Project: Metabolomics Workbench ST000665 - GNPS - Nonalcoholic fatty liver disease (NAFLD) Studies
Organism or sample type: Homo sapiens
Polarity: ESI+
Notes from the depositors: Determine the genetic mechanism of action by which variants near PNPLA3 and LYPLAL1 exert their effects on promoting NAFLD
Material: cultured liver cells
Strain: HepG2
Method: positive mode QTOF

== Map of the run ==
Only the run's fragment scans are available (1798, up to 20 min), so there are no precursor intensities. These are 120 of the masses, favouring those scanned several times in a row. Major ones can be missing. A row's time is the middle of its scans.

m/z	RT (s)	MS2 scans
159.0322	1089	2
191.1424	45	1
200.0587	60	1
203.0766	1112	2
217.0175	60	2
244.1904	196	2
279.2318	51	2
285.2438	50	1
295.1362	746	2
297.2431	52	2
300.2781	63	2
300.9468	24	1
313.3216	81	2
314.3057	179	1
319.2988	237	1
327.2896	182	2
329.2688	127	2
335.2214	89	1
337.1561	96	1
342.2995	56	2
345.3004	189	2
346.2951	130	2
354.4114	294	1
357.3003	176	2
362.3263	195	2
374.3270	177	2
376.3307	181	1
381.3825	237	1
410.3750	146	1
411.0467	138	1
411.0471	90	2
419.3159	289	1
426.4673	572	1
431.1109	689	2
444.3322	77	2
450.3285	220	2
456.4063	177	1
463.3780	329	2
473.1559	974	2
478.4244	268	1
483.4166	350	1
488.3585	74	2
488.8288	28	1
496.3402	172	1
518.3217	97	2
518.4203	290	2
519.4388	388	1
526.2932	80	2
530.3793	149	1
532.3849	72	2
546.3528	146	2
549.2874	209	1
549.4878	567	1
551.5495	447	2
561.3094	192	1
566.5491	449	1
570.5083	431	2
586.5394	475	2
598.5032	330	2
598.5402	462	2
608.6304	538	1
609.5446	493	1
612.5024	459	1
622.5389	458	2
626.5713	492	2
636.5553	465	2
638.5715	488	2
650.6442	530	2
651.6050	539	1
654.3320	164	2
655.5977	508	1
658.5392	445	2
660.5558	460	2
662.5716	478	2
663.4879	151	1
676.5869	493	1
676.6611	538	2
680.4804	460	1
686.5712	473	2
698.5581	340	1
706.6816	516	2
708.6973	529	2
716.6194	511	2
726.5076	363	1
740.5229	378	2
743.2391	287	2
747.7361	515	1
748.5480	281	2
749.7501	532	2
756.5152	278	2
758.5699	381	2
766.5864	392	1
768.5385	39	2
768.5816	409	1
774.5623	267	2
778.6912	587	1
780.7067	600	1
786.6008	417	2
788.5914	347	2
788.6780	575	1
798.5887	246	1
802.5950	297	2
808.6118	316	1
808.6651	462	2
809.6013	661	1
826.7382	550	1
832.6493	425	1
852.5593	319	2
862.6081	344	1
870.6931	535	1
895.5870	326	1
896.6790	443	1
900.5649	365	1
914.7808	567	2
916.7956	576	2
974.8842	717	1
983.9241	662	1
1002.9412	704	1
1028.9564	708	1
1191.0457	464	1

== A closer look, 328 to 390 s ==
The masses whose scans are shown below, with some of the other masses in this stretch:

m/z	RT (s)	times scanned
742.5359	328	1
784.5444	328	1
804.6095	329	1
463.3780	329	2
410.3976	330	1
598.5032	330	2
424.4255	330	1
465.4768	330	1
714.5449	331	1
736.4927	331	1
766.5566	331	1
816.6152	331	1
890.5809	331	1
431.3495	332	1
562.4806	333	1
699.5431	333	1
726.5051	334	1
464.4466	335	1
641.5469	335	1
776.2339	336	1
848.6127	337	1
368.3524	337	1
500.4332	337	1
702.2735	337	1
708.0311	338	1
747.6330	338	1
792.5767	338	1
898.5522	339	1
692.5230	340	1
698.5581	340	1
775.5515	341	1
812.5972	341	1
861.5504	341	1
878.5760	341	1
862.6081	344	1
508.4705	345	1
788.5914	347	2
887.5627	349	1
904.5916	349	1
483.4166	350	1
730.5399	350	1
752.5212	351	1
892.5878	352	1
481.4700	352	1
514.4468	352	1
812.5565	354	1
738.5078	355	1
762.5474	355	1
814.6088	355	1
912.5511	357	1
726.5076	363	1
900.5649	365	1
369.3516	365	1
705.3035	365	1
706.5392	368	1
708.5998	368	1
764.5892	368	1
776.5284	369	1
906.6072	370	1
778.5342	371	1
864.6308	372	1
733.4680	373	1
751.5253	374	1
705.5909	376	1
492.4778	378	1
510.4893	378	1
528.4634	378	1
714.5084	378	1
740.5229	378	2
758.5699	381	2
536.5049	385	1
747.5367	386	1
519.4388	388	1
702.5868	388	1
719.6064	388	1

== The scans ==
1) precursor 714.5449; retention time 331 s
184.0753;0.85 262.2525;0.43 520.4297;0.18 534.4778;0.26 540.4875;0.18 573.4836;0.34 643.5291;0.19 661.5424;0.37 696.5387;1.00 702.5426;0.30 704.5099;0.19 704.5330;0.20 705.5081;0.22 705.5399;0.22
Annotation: Level 3: PC O-32:3 | C40H76NO7P | [M+H]+.
Fragment ions:
- m/z 262.2525 C18H32N+
- m/z 184.0753 C12H10NO+

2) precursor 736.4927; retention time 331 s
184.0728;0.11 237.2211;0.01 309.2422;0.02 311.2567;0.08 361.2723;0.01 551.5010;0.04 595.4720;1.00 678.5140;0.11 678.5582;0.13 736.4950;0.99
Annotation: The ion is C41H71NO8P+. Estimated probability 0.99. Likely class: Glycerophospholipids.
Fragment ions:
- m/z 736.4950 C41H71NO8P+ (precursor)
- m/z 595.4720 C39H63O4+
- m/z 551.5010 C35H67O4+
- m/z 311.2567 C19H35O3+
- m/z 184.0728 C5H15NO4P+

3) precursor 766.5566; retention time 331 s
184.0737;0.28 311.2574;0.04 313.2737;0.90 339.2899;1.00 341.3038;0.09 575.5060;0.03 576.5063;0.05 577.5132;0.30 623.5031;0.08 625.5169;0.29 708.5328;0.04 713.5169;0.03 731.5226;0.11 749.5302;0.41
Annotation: The ion is C40H81NO10P+. Estimated probability 0.90. Likely class: Glycerophospholipids.
Fragment ions:
- m/z 749.5302 C40H78O10P+ loss of NH3
- m/z 731.5226 C40H76O9P+ loss of H2O + NH3
- m/z 625.5169 C34H74O7P+
- m/z 623.5031 C34H72O7P+
- m/z 341.3038 C21H41O3+
- m/z 339.2899 C21H39O3+
- m/z 313.2737 C19H37O3+
- m/z 311.2574 C19H35O3+
- m/z 184.0737 C5H15NO4P+

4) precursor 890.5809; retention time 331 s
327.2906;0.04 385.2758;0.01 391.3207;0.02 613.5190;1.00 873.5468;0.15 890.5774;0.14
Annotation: Ion C46H85NO13P+, likely [M+NH4]+ of C46H81O13P; structure open. Estimated probability 0.99. Likely class: Glycerophospholipids.
Fragment ions:
- m/z 890.5774 C46H85NO13P+ (precursor)
- m/z 873.5468 C46H82O13P+ loss of NH3
- m/z 613.5190 C40H69O4+
- m/z 327.2906 C20H39O3+

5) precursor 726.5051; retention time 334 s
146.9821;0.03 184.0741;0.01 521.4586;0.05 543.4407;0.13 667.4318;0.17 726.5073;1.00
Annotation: Lipid PC 30:1 (C38H74NO8P, [M+Na]+); chains and positions are not fixed. Estimated probability 0.98.
Fragment ions:
- m/z 726.5073 C38H74NNaO8P+ (precursor)
- m/z 667.4318 C35H65NaO8P+ loss of C3H9N
- m/z 521.4586 C33H61O4+
- m/z 146.9821 C2H5NaO4P+

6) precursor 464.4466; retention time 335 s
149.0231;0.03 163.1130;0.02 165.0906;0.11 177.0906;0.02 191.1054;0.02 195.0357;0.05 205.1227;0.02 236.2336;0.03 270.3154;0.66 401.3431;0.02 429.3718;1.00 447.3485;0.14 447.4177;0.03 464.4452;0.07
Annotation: The ion is C30H58NO2+. This ion alone may not settle the call. Some main peaks are unassigned, so the spectrum may be mixed.

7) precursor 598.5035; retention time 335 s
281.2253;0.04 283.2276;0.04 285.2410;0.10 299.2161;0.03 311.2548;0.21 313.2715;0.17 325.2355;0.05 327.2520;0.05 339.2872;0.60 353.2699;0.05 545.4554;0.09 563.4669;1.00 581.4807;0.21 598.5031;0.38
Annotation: Ion C35H68NO6+, likely [M+NH4]+ of C35H64O6; structure open. Estimated probability 0.95. Likely class: Glycerolipids.
Fragment ions:
- m/z 598.5031 C35H68NO6+ (precursor)
- m/z 581.4807 C35H65O6+ loss of NH3
- m/z 563.4669 C35H63O5+ loss of H2O + NH3
- m/z 545.4554 C35H61O4+ loss of 2 H2O + NH3
- m/z 353.2699 C21H37O4+
- m/z 327.2520 C19H35O4+
- m/z 285.2410 C17H33O3+

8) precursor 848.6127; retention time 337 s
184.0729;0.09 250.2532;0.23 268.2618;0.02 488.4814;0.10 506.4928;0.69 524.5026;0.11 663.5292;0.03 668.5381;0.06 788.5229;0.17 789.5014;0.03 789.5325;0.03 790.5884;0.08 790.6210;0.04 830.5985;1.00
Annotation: Ion C45H86NO13+, likely [M+H]+ of C45H85NO13; structure open. Estimated probability 0.97. Likely class: Sphingolipids.
Fragment ions:
- m/z 830.5985 C45H84NO12+ loss of H2O
- m/z 524.5026 C33H66NO3+
- m/z 506.4928 C33H64NO2+
- m/z 488.4814 C33H62NO+
- m/z 250.2532 C17H32N+

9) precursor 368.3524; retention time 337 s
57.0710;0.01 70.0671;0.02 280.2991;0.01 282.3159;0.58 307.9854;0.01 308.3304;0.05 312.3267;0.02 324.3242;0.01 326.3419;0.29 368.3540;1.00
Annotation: The ion is C23H46NO2+. Estimated probability 0.98.
Fragment ions:
- m/z 368.3540 C23H46NO2+ (precursor)
- m/z 326.3419 C21H44NO+ loss of C2H2O
- m/z 308.3304 C21H42N+ loss of C2H4O2
- m/z 282.3159 C19H40N+ loss of C4H6O2

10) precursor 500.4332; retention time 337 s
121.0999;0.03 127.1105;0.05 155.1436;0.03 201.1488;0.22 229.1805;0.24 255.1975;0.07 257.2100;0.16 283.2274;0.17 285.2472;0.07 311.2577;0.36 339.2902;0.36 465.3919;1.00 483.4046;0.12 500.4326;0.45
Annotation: Lipid: DG 26:1 (C29H54O5, [M+NH4]+).
Fragment ions:
- m/z 500.4326 C29H58NO5+ (precursor)
- m/z 483.4046 C29H55O5+ loss of NH3
- m/z 465.3919 C29H53O4+ loss of H2O + NH3
- m/z 339.2902 C21H39O3+
- m/z 311.2577 C19H35O3+
- m/z 283.2274 C17H31O3+
- m/z 257.2100 C15H29O3+
- m/z 229.1805 C13H25O3+
- m/z 201.1488 C11H21O3+

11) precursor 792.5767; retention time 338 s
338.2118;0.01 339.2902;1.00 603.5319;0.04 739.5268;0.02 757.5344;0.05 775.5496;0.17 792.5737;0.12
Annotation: Ion C42H83NO10P+, likely [M+NH4]+ of C42H79O10P; structure open. Estimated probability 0.97. Likely class: Glycerophospholipids.
Fragment ions:
- m/z 792.5737 C42H83NO10P+ (precursor)
- m/z 775.5496 C42H80O10P+ loss of NH3
- m/z 757.5344 C42H78O9P+ loss of H2O + NH3
- m/z 339.2902 C21H39O3+

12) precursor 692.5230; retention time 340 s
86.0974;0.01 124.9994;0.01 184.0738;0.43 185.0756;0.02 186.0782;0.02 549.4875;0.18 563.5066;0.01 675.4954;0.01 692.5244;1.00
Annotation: Level 3: PC 29:0 | C37H74NO8P | [M+H]+.
Fragment ions:
- m/z 692.5244 C37H75NO8P+ (precursor)
- m/z 549.4875 C35H65O4+
- m/z 184.0738 C5H15NO4P+

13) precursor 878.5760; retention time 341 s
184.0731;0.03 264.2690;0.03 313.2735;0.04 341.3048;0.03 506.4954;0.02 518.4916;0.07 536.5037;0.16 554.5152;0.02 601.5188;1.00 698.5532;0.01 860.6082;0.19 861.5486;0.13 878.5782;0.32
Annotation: Level 3: PI 36:3 | C45H81O13P | [M+NH4]+.
Fragment ions:
- m/z 878.5782 C45H85NO13P+ (precursor)
- m/z 861.5486 C45H82O13P+ loss of NH3
- m/z 601.5188 C39H69O4+
- m/z 536.5037 C34H66NO3+
- m/z 518.4916 C34H64NO2+

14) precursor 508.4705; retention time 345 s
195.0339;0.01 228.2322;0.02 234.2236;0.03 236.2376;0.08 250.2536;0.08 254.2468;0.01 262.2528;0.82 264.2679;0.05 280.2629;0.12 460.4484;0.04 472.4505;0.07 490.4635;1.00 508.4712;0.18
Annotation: Tentatively the lipid Cer 32:2;O2 (C32H61NO3, [M+H]+). Estimated probability 0.67.
Fragment ions:
- m/z 508.4712 C32H62NO3+ (precursor)
- m/z 490.4635 C32H60NO2+ loss of H2O
- m/z 472.4505 C32H58NO+ loss of 2 H2O
- m/z 280.2629 C18H34NO+
- m/z 264.2679 C18H34N+
- m/z 262.2528 C18H32N+
- m/z 250.2536 C17H32N+
- m/z 236.2376 C16H30N+

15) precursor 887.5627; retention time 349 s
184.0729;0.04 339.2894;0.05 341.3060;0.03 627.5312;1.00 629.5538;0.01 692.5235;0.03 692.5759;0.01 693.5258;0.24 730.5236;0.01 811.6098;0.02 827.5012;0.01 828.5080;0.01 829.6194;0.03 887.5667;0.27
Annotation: Tentatively the lipid PI 38:4 (C47H83O13P, [M+H]+). Estimated probability 0.58.
Fragment ions:
- m/z 887.5667 C47H84O13P+ (precursor)
- m/z 693.5258 C41H74O6P+
- m/z 339.2894 C21H39O3+

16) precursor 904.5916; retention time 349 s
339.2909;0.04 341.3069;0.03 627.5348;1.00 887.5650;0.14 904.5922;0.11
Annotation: Appears at about the same time as scan 15, and together they fit one molecule, C47H83O13P, as [M+H]+ there and [M+NH4]+ here. The ion is then C47H87NO13P+.
Fragment ions:
- m/z 904.5922 C47H87NO13P+ (precursor)
- m/z 887.5650 C47H84O13P+ loss of NH3
- m/z 627.5348 C41H71O4+

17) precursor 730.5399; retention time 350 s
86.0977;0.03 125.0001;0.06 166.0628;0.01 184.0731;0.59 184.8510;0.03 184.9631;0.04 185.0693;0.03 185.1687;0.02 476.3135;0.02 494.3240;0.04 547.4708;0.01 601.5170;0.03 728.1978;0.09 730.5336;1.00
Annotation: Lipid: PC 32:2 (C40H76NO8P, [M+H]+).
Fragment ions:
- m/z 730.5336 C40H77NO8P+ (precursor)
- m/z 601.5170 C39H69O4+
- m/z 494.3240 C24H49NO7P+
- m/z 184.0731 C5H15NO4P+
- m/z 125.0001 C2H6O4P+

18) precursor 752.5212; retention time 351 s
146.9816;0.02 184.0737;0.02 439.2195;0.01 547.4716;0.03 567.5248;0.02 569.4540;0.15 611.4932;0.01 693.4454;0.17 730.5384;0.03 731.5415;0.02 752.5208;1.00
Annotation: Appears at about the same time as scan 17, and together they fit one molecule, C40H76NO8P, as [M+H]+ there and [M+Na]+ here. The ion is then C40H76NNaO8P+.
Fragment ions:
- m/z 752.5208 C40H76NNaO8P+ (precursor)
- m/z 693.4454 C37H67NaO8P+ loss of C3H9N
- m/z 146.9816 C2H5NaO4P+

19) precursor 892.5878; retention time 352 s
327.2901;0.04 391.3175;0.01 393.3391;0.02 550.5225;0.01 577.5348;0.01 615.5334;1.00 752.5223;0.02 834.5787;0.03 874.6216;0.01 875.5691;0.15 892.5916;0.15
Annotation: Fragments are those of a phosphatidylinositol. Mass fits PI 37:3, C46H83O13P, as [M+NH4]+. Sum composition; the individual chains are not resolved.
Fragment ions:
- m/z 892.5916 C46H87NO13P+ (precursor)
- m/z 875.5691 C46H84O13P+ loss of NH3
- m/z 615.5334 C40H71O4+

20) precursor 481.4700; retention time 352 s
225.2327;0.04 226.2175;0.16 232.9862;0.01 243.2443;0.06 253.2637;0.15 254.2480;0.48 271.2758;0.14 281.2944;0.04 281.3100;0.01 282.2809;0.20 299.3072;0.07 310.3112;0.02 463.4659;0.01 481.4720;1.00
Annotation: Ion C30H61N2O2+, likely [M+H]+ of C30H60N2O2; structure open. Estimated probability 0.98.
Fragment ions:
- m/z 481.4720 C30H61N2O2+ (precursor)
- m/z 299.3072 C18H39N2O+
- m/z 282.2809 C18H36NO+
- m/z 281.2944 C18H37N2+
- m/z 271.2758 C16H35N2O+
- m/z 254.2480 C16H32NO+
- m/z 253.2637 C16H33N2+
- m/z 243.2443 C14H31N2O+
- m/z 226.2175 C14H28NO+
- m/z 225.2327 C14H29N2+
Ranked candidates for C30H60N2O2 [M+H]+:
- CCCCCCCCCCCCCCCC(=O)NCCNC(=O)CCCCCCCCCCC (in silico): 0.20
- N-[2-(tetradecanoylamino)ethyl]tetradecanamide, CCCCCCCCCCCCCC(=O)NCCNC(=O)CCCCCCCCCCCCC: 0.09
- something else: 0.71

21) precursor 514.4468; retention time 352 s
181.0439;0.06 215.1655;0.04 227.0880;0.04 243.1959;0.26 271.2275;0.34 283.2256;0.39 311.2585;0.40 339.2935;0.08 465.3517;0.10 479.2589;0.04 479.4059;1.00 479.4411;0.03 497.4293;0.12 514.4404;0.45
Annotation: DG 27:1, C30H56O5, [M+NH4]+; diacylglycerol by its class-specific fragments. Sum composition; the individual chains are not resolved.
Fragment ions:
- m/z 311.2585 C19H35O3+
- m/z 283.2256 C17H31O3+
- m/z 271.2275 C16H31O3+
- m/z 243.1959 C14H27O3+

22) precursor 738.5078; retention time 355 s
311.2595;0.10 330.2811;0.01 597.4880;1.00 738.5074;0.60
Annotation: The ion is C41H73NO8P+. Estimated probability 0.99. Likely class: Glycerophospholipids.
Fragment ions:
- m/z 738.5074 C41H73NO8P+ (precursor)
- m/z 597.4880 C39H65O4+
- m/z 311.2595 C19H35O3+

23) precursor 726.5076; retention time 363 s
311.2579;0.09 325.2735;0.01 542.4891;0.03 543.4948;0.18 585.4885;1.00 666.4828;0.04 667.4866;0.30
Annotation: Lipid: PE 35:4 (C40H72NO8P, [M+H]+).
Fragment ions:
- m/z 585.4885 C38H65O4+
- m/z 311.2579 C19H35O3+

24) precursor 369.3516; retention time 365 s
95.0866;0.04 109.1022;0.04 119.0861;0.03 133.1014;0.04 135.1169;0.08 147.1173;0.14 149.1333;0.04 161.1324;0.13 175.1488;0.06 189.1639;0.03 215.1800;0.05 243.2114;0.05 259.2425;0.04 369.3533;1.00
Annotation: The ion is C27H45+. Estimated probability 1.00. Likely class: Steroids and steroid derivatives.
Fragment ions:
- m/z 369.3533 C27H45+ (precursor)
- m/z 259.2425 C19H31+
- m/z 243.2114 C18H27+
- m/z 215.1800 C16H23+
- m/z 189.1639 C14H21+
- m/z 175.1488 C13H19+
- m/z 161.1324 C12H17+
- m/z 149.1333 C11H17+
- m/z 147.1173 C11H15+
- m/z 135.1169 C10H15+
- m/z 133.1014 C10H13+
- m/z 119.0861 C9H11+
- m/z 109.1022 C8H13+
- m/z 95.0866 C7H11+

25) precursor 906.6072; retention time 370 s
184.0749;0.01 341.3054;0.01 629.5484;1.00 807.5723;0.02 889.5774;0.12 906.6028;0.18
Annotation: phosphatidylinositol; PI 38:3; C47H85O13P; [M+NH4]+. Sum composition; the individual chains are not resolved.
Fragment ions:
- m/z 906.6028 C47H89NO13P+ (precursor)
- m/z 889.5774 C47H86O13P+ loss of NH3
- m/z 629.5484 C41H73O4+

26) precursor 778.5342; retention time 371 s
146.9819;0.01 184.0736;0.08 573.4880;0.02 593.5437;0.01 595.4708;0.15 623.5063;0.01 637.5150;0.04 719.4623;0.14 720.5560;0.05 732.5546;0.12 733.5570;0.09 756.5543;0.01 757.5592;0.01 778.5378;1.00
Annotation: The ion is C44H77NO8P+. Estimated probability 0.90.
Fragment ions:
- m/z 778.5378 C44H77NO8P+ (precursor)
- m/z 719.4623 C41H68O8P+ loss of C3H9N
- m/z 623.5063 C41H67O4+
- m/z 573.4880 C37H65O4+
- m/z 184.0736 C5H15NO4P+

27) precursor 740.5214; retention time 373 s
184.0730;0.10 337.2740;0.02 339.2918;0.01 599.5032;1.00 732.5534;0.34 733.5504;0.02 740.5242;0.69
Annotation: The ion is C41H75NO8P+. Estimated probability 0.94. Likely class: Glycerophospholipids.
Fragment ions:
- m/z 740.5242 C41H75NO8P+ (precursor)
- m/z 599.5032 C39H67O4+
- m/z 184.0730 C5H15NO4P+

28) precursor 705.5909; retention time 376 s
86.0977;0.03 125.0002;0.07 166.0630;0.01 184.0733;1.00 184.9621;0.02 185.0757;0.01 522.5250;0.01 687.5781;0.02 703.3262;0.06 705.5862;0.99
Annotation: SM 34:0;O2, C39H81N2O6P, [M+H]+; sphingomyelin by its class-specific fragments.
Fragment ions:
- m/z 705.5862 C39H82N2O6P+ (precursor)
- m/z 184.0733 C5H15NO4P+
- m/z 125.0002 C2H6O4P+

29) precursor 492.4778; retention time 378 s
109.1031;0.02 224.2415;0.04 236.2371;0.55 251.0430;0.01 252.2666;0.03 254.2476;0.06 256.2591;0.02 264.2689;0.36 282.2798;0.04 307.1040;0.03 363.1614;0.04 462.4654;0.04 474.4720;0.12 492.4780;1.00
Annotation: The ion is C32H62NO2+. Estimated probability 1.00. Likely class: Sphingolipids.
Fragment ions:
- m/z 492.4780 C32H62NO2+ (precursor)
- m/z 462.4654 C31H60NO+ loss of CH2O
- m/z 282.2798 C18H36NO+
- m/z 264.2689 C18H34N+
- m/z 254.2476 C16H32NO+
- m/z 236.2371 C16H30N+

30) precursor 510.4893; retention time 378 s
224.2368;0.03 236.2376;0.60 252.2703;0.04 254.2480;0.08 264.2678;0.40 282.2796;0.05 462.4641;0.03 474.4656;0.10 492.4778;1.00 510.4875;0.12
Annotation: Cer 32:1;O2, C32H63NO3, [M+H]+; ceramide by its class-specific fragments. Sum composition; the individual chains are not resolved.
Fragment ions:
- m/z 510.4875 C32H64NO3+ (precursor)
- m/z 492.4778 C32H62NO2+ loss of H2O
- m/z 474.4656 C32H60NO+ loss of 2 H2O
- m/z 282.2796 C18H36NO+
- m/z 264.2678 C18H34N+
- m/z 254.2480 C16H32NO+
- m/z 236.2376 C16H30N+

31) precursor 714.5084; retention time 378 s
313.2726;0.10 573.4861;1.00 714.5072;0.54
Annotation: Ion formula probably C39H73NO8P+. Estimated probability 0.85. Likely class: Glycerophospholipids.
Fragment ions:
- m/z 714.5072 C39H73NO8P+ (precursor)
- m/z 573.4861 C37H65O4+
- m/z 313.2726 C19H37O3+

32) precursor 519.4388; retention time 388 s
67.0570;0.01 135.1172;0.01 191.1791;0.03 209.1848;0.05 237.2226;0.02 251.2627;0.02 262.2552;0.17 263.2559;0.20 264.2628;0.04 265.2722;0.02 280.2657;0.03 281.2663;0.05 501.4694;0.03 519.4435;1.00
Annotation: Fragments with one fitting formula: 135.1172 C10H15+.

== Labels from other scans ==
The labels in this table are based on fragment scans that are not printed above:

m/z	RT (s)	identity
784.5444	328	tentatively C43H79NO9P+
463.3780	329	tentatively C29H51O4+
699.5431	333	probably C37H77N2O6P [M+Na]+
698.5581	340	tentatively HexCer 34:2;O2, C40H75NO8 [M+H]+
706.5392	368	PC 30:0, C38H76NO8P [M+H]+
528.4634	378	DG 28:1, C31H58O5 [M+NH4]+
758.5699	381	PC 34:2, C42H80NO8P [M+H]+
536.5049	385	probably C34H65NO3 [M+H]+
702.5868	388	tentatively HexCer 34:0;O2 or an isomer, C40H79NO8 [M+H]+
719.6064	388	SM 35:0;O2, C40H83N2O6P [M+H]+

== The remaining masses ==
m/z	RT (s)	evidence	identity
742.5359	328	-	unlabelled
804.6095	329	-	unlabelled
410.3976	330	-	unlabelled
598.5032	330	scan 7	probably C35H64O6 [M+NH4]+
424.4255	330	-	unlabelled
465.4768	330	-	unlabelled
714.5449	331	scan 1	PC O-32:3, C40H76NO7P [M+H]+
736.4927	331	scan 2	C41H71NO8P+
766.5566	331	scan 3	C40H81NO10P+
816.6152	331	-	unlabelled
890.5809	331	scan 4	probably C46H81O13P [M+NH4]+
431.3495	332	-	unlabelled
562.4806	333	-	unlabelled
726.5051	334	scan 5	PC 30:1, C38H74NO8P [M+Na]+
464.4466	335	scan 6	probably C30H58NO2+ (the spectrum may be mixed)
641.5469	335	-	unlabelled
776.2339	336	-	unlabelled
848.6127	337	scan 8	probably C45H85NO13 [M+H]+
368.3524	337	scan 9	C23H46NO2+
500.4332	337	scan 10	DG 26:1, C29H54O5 [M+NH4]+
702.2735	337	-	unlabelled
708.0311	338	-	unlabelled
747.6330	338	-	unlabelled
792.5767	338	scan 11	probably C42H79O10P [M+NH4]+
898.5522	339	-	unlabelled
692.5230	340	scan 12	PC 29:0, C37H74NO8P [M+H]+
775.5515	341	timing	probably [M+H]+ of the molecule that gives 792.5767 (C42H79O10P)
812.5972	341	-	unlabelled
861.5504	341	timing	probably [M+H]+ of the molecule that gives 878.5760 (PI 36:3)
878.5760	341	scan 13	PI 36:3, C45H81O13P [M+NH4]+
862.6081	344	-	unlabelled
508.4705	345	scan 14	tentatively Cer 32:2;O2, C32H61NO3 [M+H]+
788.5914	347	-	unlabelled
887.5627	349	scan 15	tentatively PI 38:4, C47H83O13P [M+H]+
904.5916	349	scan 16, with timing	probably [M+NH4]+ of the molecule that gives 887.5627 (tentatively PI 38:4)
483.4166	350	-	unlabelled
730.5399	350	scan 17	PC 32:2, C40H76NO8P [M+H]+
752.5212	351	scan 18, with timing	probably [M+Na]+ of the molecule that gives 730.5399 (PC 32:2)
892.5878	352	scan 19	PI 37:3, C46H83O13P [M+NH4]+
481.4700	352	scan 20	probably C30H60N2O2 [M+H]+
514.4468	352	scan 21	DG 27:1, C30H56O5 [M+NH4]+
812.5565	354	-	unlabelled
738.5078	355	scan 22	C41H73NO8P+
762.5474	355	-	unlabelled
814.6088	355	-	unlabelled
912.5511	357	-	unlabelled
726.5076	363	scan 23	PE 35:4, C40H72NO8P [M+H]+
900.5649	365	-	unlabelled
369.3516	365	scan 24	C27H45+
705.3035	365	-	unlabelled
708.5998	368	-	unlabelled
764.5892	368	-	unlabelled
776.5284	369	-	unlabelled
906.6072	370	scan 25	PI 38:3, C47H85O13P [M+NH4]+
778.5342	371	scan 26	C44H77NO8P+
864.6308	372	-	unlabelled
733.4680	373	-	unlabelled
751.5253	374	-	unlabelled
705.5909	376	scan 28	SM 34:0;O2, C39H81N2O6P [M+H]+
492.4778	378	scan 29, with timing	probably [M+H-H2O]+ of the molecule that gives 510.4893 (Cer 32:1;O2)
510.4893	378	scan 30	Cer 32:1;O2, C32H63NO3 [M+H]+
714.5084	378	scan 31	tentatively C39H73NO8P+
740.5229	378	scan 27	C41H75NO8P+
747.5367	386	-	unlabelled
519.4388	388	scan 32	unlabelled

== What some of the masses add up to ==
- At 338 s, 2 masses probably come from one molecule, C42H79O10P: 792.5767 [M+NH4]+ and 775.5515 [M+H]+.
- At 341 s, 2 masses probably come from one molecule, PI 36:3 (C45H81O13P): 878.5760 [M+NH4]+ and 861.5504 [M+H]+.
- At 349 s, 2 masses probably come from one molecule, tentatively PI 38:4 (C47H83O13P): 887.5627 [M+H]+ and 904.5916 [M+NH4]+.
- At 350 s, 2 masses probably come from one molecule, PC 32:2 (C40H76NO8P): 730.5399 [M+H]+ and 752.5212 [M+Na]+.
- At 378 s, 2 masses probably come from one molecule, Cer 32:1;O2 (C32H63NO3): 510.4893 [M+H]+ and 492.4778 [M+H-H2O]+.